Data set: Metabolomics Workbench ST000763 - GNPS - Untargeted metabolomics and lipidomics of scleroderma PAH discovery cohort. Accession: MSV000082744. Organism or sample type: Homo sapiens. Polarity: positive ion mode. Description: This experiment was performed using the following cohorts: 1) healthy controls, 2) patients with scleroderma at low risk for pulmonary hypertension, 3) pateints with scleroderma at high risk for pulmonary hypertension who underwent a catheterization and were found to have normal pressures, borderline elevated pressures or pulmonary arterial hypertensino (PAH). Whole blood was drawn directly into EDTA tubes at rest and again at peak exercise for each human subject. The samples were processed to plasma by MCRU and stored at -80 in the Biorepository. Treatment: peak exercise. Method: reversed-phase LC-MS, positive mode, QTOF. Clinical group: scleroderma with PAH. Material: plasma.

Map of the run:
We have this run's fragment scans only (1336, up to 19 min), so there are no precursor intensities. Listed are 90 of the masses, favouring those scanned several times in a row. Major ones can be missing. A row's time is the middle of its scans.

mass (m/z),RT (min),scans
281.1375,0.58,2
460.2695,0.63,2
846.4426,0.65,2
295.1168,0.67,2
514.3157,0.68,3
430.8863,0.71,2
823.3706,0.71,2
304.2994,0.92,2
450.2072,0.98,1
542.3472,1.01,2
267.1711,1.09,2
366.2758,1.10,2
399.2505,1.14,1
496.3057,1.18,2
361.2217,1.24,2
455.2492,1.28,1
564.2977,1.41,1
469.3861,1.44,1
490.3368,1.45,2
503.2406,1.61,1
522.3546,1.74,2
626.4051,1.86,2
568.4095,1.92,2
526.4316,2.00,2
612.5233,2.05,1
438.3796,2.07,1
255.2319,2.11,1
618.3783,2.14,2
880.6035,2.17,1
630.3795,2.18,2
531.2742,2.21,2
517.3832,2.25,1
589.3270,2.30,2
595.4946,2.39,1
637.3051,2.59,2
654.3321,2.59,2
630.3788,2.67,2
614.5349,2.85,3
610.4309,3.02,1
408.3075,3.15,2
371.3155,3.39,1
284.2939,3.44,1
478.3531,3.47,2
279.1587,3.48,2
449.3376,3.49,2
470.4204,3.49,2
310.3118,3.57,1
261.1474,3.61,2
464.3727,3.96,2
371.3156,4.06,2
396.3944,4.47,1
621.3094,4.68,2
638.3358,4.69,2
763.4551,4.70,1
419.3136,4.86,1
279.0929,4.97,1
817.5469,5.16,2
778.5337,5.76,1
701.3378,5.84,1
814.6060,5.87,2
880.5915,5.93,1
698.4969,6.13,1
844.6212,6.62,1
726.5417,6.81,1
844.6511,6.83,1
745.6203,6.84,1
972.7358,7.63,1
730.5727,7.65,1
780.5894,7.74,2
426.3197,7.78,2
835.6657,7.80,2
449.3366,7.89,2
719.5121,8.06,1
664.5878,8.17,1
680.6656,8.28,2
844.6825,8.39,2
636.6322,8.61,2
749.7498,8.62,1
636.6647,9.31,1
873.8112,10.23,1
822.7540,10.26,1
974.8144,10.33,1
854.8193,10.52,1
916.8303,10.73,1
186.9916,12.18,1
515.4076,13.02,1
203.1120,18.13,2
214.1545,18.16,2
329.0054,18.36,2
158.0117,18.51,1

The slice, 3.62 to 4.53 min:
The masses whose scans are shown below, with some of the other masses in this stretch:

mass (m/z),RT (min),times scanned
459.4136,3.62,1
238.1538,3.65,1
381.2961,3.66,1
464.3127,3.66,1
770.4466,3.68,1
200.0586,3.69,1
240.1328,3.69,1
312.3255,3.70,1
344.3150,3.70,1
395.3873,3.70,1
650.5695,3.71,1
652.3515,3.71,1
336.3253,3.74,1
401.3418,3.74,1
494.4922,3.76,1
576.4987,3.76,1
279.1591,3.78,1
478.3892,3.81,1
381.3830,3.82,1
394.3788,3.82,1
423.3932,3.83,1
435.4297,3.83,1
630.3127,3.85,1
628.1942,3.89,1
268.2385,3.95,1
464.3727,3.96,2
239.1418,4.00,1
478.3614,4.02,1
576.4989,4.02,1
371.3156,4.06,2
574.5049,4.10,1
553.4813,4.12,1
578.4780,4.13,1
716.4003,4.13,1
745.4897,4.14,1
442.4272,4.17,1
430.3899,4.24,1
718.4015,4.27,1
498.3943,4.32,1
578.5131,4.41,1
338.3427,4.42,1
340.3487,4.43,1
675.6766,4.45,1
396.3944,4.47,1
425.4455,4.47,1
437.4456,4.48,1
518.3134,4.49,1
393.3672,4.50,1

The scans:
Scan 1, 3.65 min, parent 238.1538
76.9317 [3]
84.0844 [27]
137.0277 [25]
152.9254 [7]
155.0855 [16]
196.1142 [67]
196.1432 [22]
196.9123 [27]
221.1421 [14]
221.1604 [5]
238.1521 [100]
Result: Neutral losses: C2H2O to 196.1432.

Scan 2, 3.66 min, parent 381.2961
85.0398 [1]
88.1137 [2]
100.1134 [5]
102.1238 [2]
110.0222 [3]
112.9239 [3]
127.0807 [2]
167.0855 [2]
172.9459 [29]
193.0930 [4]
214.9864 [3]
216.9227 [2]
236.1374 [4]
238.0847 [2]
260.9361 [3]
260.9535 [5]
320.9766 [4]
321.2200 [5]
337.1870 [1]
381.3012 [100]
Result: Composition C21H42NaO4+; not identified further. Another ion of the same compound would help confirm this.

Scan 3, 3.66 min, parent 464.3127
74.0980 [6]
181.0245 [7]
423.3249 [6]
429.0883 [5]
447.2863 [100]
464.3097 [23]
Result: Neutral losses: NH3 to 447.2863. Candidate ion formulas, none certain: C25H42N3O5+, score 0.59. Assuming C25H42N3O5+: fragments: 447.2863 C25H39N2O5+, 181.0245 C7H5N2O4+.

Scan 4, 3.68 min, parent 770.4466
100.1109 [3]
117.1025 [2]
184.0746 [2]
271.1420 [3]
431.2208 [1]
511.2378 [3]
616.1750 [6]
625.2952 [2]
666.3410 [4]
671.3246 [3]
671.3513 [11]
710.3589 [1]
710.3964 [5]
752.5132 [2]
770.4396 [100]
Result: By mass alone: 117.1025 C5H13N2O+, 100.1109 C6H14N+.

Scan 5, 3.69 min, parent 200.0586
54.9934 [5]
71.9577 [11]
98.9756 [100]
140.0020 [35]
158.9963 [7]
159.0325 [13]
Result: Likely calcium adduct ion: CaC7H14NO3+. (p = 0.58)

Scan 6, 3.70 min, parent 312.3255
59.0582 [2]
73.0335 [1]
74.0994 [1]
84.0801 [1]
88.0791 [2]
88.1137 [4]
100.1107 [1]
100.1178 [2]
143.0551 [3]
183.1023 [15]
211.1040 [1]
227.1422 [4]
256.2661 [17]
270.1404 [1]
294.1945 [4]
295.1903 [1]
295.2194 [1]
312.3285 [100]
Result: Tentative composition C20H42NO+.

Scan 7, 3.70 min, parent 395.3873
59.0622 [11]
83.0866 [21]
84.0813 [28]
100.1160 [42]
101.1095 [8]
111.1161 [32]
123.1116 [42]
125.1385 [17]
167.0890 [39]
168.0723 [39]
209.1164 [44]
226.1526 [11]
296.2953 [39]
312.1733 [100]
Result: By mass alone: 111.1161 C8H15+, 84.0813 C5H10N+, 83.0866 C6H11+.

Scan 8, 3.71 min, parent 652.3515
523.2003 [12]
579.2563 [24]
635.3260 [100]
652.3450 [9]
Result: Tentative composition C34H56NO7P2+. (p = 0.57).
Peaks: m/z 523.2003 C26H37O7P2+; m/z 635.3260 C34H53O7P2+ (NH3 lost)

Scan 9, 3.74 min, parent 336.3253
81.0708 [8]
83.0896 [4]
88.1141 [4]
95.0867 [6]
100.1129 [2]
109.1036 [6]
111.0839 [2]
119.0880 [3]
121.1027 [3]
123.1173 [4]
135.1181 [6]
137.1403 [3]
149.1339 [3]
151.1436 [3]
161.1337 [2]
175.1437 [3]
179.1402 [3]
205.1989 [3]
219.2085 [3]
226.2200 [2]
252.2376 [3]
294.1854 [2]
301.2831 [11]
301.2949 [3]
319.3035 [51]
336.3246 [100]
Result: Tentative composition C22H42NO+.

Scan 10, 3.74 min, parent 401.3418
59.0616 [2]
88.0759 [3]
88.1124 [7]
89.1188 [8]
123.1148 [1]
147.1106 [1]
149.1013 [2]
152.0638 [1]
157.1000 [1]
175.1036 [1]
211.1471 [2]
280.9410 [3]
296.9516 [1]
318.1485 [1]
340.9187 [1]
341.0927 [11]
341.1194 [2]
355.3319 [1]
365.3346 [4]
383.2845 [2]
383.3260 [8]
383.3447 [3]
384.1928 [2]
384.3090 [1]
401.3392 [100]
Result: Tentative composition C27H45O2+. A better scan would help confirm this.

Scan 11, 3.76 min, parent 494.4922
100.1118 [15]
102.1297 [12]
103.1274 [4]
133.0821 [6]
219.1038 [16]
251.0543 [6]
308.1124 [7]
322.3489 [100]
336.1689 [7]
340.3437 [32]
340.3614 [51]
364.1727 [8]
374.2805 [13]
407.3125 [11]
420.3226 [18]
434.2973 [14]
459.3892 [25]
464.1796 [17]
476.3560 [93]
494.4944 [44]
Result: A weak lead: Cer 32:0;O2, C32H65NO3, [M+H-H2O]+.

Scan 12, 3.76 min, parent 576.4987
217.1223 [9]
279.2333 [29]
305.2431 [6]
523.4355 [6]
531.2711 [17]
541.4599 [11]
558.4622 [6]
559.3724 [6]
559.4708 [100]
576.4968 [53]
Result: Ion C36H66NO4+, likely [M+NH4]+ of C36H62O4; structure open. (p = 0.72).
Candidates for C36H62O4 [M+NH4]+, with the chance of each: 0.09 CCCCCC1C=CC2C(C=CC(CCCCCCCC(=O)O)C2CCCCCCCC(=O)O)C1CCCCC; 0.03 CCCCCC=CCC=CCC=CCC=CCCCC(=O)OCCCCCCCCCCCCCCCC(=O)O; 0.88 something else
Peaks: m/z 217.1223 C14H17O2+; m/z 279.2333 C18H31O2+; m/z 541.4599 C36H61O3+ (H2O + NH3 lost); m/z 559.4708 C36H63O4+ (NH3 lost); m/z 576.4968 C36H66NO4+ precursor

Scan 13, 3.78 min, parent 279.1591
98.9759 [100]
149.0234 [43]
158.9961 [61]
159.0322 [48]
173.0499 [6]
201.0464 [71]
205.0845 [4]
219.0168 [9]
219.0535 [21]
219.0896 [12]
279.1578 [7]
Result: Likely calcium adduct ion: CaC10H27N2O4+. (p = 0.73)

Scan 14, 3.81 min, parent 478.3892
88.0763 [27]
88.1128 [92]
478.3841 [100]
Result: By mass alone: 88.1128 C5H14N+, 88.0763 C4H10NO+.

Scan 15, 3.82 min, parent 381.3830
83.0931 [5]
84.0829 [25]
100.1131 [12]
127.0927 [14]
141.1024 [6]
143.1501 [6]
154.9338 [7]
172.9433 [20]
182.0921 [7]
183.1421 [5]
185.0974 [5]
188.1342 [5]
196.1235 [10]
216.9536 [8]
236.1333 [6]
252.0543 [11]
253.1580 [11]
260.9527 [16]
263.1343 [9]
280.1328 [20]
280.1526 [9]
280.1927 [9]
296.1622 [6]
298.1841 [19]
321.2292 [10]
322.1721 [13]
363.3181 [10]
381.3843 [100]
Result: By mass alone: 100.1131 C6H14N+.

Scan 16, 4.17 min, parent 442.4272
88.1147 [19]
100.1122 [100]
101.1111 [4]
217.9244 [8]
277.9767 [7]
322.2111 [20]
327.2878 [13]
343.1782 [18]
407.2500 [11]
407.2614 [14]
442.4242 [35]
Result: By mass alone: 100.1122 C6H14N+. Candidate ion formulas, none certain: C27H56NO3+, score 0.29.

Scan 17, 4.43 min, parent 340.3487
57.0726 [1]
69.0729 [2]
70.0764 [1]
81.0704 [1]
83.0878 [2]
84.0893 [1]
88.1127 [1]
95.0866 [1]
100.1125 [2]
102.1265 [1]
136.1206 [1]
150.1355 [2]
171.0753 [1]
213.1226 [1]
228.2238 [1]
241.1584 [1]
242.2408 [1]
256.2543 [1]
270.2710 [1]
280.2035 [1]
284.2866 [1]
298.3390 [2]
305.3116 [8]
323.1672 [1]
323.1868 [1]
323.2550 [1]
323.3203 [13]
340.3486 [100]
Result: Neutral losses: H2O + NH3 to 305.3116, C2H2O to 298.3390. By mass alone: 100.1125 C6H14N+, 95.0866 C7H11+, 88.1127 C5H14N+, 81.0704 C6H9+.

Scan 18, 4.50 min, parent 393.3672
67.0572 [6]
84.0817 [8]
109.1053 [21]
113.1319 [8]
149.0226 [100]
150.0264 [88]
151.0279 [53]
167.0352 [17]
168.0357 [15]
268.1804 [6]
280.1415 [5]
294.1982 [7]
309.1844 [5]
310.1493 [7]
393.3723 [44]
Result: By mass alone: 113.1319 C8H17+, 84.0817 C5H10N+.

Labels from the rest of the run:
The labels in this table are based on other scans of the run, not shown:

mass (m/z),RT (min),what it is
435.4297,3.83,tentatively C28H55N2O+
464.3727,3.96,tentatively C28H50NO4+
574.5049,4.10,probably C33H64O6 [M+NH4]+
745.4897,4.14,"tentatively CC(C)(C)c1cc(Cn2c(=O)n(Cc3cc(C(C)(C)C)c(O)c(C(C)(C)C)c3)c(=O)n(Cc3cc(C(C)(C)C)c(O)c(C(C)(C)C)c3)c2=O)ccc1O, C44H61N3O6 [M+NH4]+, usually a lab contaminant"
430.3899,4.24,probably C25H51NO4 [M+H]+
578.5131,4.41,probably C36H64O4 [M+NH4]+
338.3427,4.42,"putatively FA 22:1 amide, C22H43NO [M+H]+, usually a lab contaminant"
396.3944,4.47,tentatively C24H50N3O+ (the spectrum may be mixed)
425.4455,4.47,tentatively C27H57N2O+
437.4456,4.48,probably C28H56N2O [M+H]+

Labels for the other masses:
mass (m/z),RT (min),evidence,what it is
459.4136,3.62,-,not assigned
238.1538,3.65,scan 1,not assigned
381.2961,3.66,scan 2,probably C21H42NaO4+
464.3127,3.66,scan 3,not assigned
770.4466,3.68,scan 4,not assigned
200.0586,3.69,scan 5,probably a calcium adduct ion
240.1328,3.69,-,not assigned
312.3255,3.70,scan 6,tentatively C20H42NO+
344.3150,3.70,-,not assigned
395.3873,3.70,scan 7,not assigned
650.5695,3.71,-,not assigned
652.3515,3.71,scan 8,tentatively C34H56NO7P2+
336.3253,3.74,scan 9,tentatively C22H42NO+
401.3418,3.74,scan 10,tentatively C27H45O2+
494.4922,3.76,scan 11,"tentatively Cer 32:0;O2, C32H65NO3 [M+H-H2O]+"
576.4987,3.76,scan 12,probably C36H62O4 [M+NH4]+
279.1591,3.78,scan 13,probably a calcium adduct ion
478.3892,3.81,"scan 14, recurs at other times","not assigned (perhaps background, or a peak's tail)"
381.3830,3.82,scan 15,not assigned
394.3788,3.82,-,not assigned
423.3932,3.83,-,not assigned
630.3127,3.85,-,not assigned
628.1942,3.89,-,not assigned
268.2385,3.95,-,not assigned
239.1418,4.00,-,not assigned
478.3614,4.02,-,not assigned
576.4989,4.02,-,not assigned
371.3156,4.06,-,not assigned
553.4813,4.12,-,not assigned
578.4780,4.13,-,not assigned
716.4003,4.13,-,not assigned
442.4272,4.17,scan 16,not assigned
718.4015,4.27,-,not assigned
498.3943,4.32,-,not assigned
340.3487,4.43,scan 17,not assigned
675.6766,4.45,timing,"probably [2M+H]+ of the molecule that gives 338.3427 (putatively FA 22:1 amide), usually a lab contaminant"
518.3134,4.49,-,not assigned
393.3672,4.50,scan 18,not assigned

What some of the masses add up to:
- At 4.42 min, 2 masses probably come from one molecule, putatively FA 22:1 amide (C22H43NO), usually a lab contaminant: 338.3427 [M+H]+ and 675.6766 [2M+H]+.